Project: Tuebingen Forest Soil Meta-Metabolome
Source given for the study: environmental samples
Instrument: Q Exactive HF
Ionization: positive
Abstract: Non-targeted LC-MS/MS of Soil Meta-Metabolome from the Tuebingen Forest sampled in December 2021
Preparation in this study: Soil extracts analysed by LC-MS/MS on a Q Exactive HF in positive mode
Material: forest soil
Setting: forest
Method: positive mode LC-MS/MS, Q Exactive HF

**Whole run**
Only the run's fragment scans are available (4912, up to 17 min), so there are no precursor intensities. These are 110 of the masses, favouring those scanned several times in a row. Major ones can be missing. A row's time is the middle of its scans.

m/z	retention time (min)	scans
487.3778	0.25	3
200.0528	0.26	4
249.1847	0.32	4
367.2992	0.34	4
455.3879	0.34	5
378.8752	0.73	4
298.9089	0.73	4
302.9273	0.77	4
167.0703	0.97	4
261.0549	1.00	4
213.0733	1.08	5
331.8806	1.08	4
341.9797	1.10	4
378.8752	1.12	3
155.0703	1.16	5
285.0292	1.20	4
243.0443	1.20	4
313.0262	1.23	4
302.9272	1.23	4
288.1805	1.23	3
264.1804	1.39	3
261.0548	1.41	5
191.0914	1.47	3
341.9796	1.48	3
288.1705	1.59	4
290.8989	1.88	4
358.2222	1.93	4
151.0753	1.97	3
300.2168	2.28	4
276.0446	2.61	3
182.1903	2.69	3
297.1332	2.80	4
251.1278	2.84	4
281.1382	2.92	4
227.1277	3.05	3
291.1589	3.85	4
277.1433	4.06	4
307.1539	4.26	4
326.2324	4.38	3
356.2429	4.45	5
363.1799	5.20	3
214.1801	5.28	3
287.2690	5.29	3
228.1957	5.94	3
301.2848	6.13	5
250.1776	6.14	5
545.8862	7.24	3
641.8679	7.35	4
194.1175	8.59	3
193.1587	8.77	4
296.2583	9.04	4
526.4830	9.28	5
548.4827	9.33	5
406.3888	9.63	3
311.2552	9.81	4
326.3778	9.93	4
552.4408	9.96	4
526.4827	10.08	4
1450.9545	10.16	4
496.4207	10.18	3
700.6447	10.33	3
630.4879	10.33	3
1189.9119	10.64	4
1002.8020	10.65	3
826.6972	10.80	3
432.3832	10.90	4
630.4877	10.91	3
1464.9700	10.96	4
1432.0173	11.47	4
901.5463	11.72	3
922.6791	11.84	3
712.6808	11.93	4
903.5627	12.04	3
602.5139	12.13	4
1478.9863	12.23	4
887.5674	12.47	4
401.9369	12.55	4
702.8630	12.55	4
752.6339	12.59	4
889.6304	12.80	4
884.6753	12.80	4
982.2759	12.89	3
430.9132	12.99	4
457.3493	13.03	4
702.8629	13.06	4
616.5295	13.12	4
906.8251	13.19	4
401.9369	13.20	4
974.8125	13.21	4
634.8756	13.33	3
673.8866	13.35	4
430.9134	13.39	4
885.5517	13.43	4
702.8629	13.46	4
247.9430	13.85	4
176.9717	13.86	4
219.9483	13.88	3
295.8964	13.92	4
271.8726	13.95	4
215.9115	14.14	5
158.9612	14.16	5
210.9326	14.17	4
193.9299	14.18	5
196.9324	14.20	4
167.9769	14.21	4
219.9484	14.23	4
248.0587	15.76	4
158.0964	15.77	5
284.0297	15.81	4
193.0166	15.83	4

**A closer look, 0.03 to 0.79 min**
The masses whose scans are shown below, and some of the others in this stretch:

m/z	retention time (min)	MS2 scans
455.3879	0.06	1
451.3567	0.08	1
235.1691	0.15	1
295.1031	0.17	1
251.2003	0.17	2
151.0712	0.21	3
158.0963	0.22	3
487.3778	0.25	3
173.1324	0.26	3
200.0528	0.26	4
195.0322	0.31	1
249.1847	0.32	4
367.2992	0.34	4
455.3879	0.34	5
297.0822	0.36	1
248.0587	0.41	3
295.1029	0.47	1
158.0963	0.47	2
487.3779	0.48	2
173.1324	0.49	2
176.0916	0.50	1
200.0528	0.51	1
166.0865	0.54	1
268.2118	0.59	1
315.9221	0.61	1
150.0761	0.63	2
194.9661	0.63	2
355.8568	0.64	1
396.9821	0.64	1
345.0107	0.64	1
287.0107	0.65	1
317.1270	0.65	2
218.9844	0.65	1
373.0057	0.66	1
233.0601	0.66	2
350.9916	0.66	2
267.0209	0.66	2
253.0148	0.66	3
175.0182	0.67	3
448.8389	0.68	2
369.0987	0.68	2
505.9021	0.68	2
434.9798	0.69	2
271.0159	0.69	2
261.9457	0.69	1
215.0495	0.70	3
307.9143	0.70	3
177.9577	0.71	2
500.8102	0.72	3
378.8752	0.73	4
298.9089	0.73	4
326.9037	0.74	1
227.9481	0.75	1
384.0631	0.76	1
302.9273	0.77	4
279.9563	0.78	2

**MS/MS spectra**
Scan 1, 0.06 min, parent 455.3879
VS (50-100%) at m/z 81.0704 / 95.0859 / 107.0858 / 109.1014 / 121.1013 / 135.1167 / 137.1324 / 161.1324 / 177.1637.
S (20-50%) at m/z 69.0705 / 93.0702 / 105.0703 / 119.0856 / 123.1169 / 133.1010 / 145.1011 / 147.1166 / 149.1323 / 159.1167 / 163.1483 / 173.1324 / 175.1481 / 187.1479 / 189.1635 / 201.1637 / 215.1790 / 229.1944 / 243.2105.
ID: Composition C31H51O2+; not identified further. (p = 1.00). Class: Prenol lipids.
Annotated peaks:
69.0705 C5H9+
81.0704 C6H9+
93.0702 C7H9+
95.0859 C7H11+
105.0703 C8H9+
107.0858 C8H11+
109.1014 C8H13+
119.0856 C9H11+
123.1169 C9H15+
135.1167 C10H15+
137.1324 C10H17+
145.1011 C11H13+
147.1166 C11H15+
149.1323 C11H17+
159.1167 C12H15+
161.1324 C12H17+
163.1483 C12H19+
173.1324 C13H17+
175.1481 C13H19+
177.1637 C13H21+
187.1479 C14H19+
189.1635 C14H21+
201.1637 C15H21+
215.1790 C16H23+
243.2105 C18H27+

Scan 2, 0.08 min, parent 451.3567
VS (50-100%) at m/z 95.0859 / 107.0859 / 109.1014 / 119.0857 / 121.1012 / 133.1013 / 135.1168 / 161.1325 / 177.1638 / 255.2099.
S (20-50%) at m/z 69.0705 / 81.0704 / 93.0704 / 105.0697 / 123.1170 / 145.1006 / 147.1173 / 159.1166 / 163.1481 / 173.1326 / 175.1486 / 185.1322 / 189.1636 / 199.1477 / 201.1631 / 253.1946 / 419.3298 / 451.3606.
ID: Composition C31H47O2+; not identified further. (p = 1.00). Class: Prenol lipids.
Annotated peaks:
69.0705 C5H9+
81.0704 C6H9+
93.0704 C7H9+
95.0859 C7H11+
105.0697 C8H9+
107.0859 C8H11+
109.1014 C8H13+
119.0857 C9H11+
123.1170 C9H15+
135.1168 C10H15+
145.1006 C11H13+
147.1173 C11H15+
159.1166 C12H15+
161.1325 C12H17+
163.1481 C12H19+
173.1326 C13H17+
175.1486 C13H19+
177.1638 C13H21+
185.1322 C14H17+
189.1636 C14H21+
199.1477 C15H19+
253.1946 C19H25+ (loss of C12H22O2)
451.3606 precursor

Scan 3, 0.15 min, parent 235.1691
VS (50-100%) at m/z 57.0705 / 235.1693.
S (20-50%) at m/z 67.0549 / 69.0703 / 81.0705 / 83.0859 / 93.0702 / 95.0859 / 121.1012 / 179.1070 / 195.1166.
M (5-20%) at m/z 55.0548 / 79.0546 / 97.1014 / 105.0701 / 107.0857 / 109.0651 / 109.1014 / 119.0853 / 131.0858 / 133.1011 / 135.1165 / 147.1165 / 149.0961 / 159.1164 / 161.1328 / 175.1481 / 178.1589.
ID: Likely formula C15H22O2 ([M+H]+, ion C15H23O2+). (p = 0.83).
Annotated peaks:
55.0548 C4H7+ (loss of C11H16O2)
57.0705 C4H9+ (loss of C11H14O2)
67.0549 C5H7+ (loss of C10H16O2)
69.0703 C5H9+ (loss of C10H14O2)
79.0546 C6H7+ (loss of C9H16O2)
81.0705 C6H9+ (loss of C9H14O2)
83.0859 C6H11+ (loss of C9H12O2)
93.0702 C7H9+ (loss of C8H14O2)
95.0859 C7H11+ (loss of C8H12O2)
97.1014 C7H13+ (loss of C8H10O2)
105.0701 C8H9+ (loss of C7H14O2)
107.0857 C8H11+ (loss of C7H12O2)
109.0651 C7H9O+ (loss of C8H14O)
109.1014 C8H13+ (loss of C7H10O2)
119.0853 C9H11+ (loss of C6H12O2)
131.0858 C10H11+ (loss of C5H12O2)
135.1165 C10H15+ (loss of C5H8O2)
147.1165 C11H15+ (loss of C4H8O2)
149.0961 C10H13O+ (loss of C5H10O)
159.1164 C12H15+ (loss of C3H8O2)
161.1328 C12H17+ (loss of C3H6O2)
175.1481 C13H19+ (loss of C2H4O2)
179.1070 C11H15O2+ (loss of C4H8)
235.1693 precursor

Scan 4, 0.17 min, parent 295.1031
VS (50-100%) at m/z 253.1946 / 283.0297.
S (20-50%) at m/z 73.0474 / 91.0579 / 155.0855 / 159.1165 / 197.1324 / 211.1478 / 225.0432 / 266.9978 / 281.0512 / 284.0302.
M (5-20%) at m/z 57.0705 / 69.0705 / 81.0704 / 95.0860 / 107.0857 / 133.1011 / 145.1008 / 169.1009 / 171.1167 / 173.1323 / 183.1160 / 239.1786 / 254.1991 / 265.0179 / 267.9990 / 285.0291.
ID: Fragments with one fitting formula: 95.0860 C7H11+, 81.0704 C6H9+.

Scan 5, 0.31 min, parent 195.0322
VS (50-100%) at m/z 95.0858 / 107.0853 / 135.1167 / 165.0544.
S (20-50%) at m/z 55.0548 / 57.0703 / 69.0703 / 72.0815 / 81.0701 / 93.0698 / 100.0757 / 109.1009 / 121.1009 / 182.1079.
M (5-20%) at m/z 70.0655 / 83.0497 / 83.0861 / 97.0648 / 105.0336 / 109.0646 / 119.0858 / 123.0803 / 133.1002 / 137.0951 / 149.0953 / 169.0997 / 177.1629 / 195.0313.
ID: Fragments with one fitting formula: 97.0648 C6H9O+, 83.0497 C5H7O+, 69.0703 C5H9+, 57.0703 C4H9+, 55.0548 C4H7+.

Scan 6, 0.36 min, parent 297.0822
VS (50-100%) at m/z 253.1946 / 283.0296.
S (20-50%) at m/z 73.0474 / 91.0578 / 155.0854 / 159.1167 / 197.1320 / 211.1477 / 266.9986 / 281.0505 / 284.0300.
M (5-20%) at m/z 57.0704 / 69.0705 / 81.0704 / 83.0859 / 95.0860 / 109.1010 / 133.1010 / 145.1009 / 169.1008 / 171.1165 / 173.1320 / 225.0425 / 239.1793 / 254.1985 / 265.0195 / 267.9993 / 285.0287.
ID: Fragments with one fitting formula: 95.0860 C7H11+, 83.0859 C6H11+, 81.0704 C6H9+, 69.0705 C5H9+, 57.0704 C4H9+.

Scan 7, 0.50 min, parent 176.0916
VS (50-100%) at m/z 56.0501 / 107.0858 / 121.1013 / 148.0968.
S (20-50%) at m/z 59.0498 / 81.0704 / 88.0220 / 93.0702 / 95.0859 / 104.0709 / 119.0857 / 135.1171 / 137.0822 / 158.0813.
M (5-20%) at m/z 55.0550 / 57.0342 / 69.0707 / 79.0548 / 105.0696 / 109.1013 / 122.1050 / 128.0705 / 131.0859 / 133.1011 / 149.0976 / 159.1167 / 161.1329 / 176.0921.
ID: Likely formula C7H13NO4 ([M+H]+, ion C7H14NO4+).

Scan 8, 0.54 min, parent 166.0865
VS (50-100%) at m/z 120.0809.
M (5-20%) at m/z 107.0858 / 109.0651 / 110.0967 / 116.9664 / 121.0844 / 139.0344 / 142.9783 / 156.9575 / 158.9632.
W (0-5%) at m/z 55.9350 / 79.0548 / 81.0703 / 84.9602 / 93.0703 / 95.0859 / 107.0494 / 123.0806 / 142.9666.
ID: Likely formula C9H11NO2 ([M+H]+, ion C9H12NO2+). (p = 0.90).
Annotated peaks:
79.0548 C6H7+ (loss of C3H5NO2)
81.0703 C6H9+ (loss of C3H3NO2)
93.0703 C7H9+ (loss of C2H3NO2)
95.0859 C7H11+ (loss of C2HNO2)
107.0494 C7H7O+ (loss of C2H5NO)
107.0858 C8H11+ (loss of CHNO2)
109.0651 C7H9O+ (loss of C2H3NO)
110.0967 C7H12N+ (loss of C2O2)
120.0809 C8H10N+ (loss of CH2O2)
123.0806 C8H11O+ (loss of HNCO)

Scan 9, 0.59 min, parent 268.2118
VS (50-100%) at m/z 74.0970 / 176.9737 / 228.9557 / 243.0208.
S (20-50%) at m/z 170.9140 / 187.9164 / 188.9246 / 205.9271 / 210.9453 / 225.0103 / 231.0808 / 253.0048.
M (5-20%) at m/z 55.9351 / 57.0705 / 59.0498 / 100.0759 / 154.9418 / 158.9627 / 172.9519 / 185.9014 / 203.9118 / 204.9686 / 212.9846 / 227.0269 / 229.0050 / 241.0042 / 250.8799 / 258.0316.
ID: Fragments with one fitting formula: 74.0970 C4H12N+.

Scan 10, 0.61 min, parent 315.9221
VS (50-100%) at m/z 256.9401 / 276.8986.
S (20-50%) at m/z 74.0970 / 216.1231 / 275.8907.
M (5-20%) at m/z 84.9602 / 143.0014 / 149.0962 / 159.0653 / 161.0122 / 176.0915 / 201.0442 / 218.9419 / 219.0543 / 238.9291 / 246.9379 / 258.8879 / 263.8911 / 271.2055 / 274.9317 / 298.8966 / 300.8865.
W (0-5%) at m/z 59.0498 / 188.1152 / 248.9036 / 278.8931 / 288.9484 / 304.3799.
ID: Fragments with one fitting formula: 74.0970 C4H12N+.

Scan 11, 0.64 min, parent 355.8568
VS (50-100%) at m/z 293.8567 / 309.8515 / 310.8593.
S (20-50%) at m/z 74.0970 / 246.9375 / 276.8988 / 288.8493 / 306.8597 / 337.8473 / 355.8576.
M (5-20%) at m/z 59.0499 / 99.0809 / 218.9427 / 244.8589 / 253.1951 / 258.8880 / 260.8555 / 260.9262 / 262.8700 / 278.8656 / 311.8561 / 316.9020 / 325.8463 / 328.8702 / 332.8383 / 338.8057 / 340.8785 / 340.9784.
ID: Likely inorganic or metal-containing ion. (p = 0.80)

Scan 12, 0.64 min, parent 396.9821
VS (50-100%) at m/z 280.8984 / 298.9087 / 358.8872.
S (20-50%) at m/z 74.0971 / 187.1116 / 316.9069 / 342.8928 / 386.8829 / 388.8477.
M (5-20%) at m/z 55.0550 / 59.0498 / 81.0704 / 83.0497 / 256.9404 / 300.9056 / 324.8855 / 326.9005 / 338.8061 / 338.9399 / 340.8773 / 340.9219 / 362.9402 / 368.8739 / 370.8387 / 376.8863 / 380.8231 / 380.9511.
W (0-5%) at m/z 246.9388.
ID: Likely inorganic or metal-containing ion. (p = 0.65)

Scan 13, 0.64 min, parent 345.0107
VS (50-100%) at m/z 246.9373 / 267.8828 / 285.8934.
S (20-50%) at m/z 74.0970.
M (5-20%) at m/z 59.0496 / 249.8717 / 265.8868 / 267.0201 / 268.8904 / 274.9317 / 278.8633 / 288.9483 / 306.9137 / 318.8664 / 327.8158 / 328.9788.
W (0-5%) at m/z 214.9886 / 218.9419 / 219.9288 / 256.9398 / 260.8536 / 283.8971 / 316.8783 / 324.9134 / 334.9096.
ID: Likely inorganic or metal-containing ion. (p = 0.65)

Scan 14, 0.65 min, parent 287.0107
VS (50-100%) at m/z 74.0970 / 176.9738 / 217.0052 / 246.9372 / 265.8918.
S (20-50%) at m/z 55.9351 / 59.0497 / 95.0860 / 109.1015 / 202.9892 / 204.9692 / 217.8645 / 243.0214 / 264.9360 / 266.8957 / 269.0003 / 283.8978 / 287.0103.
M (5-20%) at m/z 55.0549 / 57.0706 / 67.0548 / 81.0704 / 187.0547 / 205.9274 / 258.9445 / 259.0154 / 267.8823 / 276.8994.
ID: Mass differences fit H2O to 269.0003, CO2 to 243.0214. Fragments with one fitting formula: 81.0704 C6H9+, 74.0970 C4H12N+, 67.0548 C5H7+.

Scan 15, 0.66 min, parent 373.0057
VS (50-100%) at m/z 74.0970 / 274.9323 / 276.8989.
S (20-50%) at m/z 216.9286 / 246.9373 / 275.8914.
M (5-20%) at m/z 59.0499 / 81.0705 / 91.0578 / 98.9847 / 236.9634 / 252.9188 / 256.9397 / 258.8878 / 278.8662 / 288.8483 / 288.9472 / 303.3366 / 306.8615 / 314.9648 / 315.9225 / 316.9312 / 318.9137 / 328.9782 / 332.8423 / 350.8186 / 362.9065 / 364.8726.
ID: Likely inorganic or metal-containing ion. (p = 0.65)

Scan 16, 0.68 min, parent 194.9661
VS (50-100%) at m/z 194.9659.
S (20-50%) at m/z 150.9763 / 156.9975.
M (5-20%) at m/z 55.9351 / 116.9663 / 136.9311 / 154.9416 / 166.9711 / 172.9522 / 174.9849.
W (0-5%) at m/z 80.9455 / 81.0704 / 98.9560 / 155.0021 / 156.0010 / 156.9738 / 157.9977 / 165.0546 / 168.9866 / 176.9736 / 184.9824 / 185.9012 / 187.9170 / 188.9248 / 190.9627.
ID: Mass differences fit CO to 166.9711, CO2 to 150.9763.

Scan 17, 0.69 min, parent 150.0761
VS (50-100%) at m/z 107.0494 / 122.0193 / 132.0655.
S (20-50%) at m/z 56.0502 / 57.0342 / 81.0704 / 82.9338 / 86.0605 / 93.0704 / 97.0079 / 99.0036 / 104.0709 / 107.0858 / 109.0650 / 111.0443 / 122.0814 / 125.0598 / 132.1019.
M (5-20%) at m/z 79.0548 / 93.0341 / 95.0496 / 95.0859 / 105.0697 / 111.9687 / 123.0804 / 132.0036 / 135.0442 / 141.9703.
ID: Tentative composition C5H12NO4+. Some main peaks are unassigned, so the spectrum may be mixed.

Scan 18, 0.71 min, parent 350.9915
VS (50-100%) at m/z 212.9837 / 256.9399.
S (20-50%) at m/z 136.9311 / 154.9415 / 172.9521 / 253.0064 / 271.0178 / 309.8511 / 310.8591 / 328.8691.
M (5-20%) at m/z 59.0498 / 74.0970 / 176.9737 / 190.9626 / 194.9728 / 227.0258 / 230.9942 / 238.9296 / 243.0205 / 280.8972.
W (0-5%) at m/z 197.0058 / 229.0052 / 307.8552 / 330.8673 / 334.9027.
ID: Likely inorganic or metal-containing ion. (p = 0.80)

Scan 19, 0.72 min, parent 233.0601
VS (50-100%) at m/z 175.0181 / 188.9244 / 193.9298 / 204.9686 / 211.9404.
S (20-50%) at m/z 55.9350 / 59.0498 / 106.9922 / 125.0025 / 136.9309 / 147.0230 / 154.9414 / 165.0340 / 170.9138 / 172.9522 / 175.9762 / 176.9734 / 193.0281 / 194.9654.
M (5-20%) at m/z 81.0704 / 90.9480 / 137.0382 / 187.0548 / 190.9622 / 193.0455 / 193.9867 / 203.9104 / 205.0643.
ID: Mass differences fit CH2O2 to 187.0548. Fragments with one fitting formula: 81.0704 C6H9+.

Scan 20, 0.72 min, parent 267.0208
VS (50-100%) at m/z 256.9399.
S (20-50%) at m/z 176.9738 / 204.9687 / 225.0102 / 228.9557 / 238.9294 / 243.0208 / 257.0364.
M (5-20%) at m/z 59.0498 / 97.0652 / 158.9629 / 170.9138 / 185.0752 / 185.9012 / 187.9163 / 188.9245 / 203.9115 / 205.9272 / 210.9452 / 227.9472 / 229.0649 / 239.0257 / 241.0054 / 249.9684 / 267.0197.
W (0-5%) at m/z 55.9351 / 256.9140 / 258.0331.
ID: Likely inorganic or metal-containing ion. (p = 0.80)

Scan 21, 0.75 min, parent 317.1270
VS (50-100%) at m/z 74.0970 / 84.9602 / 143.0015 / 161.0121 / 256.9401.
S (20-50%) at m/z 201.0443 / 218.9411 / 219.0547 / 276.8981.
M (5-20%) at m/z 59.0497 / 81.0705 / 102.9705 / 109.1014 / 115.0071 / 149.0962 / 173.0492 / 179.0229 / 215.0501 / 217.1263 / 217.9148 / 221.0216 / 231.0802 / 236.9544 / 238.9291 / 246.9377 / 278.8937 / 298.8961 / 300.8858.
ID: Fragments with one fitting formula: 149.0962 C10H13O+, 109.1014 C8H13+, 74.0970 C4H12N+.

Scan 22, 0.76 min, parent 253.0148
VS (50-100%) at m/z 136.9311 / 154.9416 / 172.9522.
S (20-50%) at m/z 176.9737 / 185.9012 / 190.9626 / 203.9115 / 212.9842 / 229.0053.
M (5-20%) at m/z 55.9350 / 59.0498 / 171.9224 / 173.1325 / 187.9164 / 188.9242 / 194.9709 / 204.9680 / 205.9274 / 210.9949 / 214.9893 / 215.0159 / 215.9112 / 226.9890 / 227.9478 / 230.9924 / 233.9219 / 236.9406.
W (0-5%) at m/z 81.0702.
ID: Likely inorganic or metal-containing ion. (p = 0.80)

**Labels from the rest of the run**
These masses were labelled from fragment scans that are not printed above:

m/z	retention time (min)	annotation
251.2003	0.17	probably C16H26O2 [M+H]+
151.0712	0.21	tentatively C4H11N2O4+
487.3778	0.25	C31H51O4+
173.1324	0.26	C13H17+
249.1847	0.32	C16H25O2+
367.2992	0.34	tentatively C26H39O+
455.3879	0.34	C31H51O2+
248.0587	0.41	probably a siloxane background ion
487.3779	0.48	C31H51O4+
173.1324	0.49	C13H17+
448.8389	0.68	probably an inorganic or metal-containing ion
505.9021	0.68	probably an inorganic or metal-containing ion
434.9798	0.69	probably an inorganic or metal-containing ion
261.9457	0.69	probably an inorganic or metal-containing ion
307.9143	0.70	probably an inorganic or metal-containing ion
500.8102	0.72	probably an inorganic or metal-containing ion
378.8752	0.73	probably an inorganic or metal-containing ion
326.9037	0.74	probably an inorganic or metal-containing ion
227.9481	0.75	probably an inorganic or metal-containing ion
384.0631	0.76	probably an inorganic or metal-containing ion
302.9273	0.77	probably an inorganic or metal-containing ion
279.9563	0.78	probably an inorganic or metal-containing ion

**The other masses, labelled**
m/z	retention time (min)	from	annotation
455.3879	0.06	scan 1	C31H51O2+
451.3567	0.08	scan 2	C31H47O2+
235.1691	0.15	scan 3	probably C15H22O2 [M+H]+
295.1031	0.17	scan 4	no label
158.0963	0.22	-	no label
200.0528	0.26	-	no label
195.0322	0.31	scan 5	no label
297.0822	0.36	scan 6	no label
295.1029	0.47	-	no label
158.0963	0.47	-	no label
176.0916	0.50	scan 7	probably C7H13NO4 [M+H]+
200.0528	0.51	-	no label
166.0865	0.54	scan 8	probably C9H11NO2 [M+H]+
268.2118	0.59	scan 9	no label
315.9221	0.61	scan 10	no label
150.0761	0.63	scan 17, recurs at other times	tentatively C5H12NO4+ (the spectrum may be mixed) (perhaps background, or a peak's tail)
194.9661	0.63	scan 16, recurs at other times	no label (perhaps background, or a peak's tail)
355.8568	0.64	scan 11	probably an inorganic or metal-containing ion
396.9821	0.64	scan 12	probably an inorganic or metal-containing ion
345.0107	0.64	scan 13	probably an inorganic or metal-containing ion
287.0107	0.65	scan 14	no label
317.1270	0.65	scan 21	no label
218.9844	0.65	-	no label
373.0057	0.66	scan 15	probably an inorganic or metal-containing ion
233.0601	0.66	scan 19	no label
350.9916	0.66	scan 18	probably an inorganic or metal-containing ion
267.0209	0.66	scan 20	probably an inorganic or metal-containing ion
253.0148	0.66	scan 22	probably an inorganic or metal-containing ion
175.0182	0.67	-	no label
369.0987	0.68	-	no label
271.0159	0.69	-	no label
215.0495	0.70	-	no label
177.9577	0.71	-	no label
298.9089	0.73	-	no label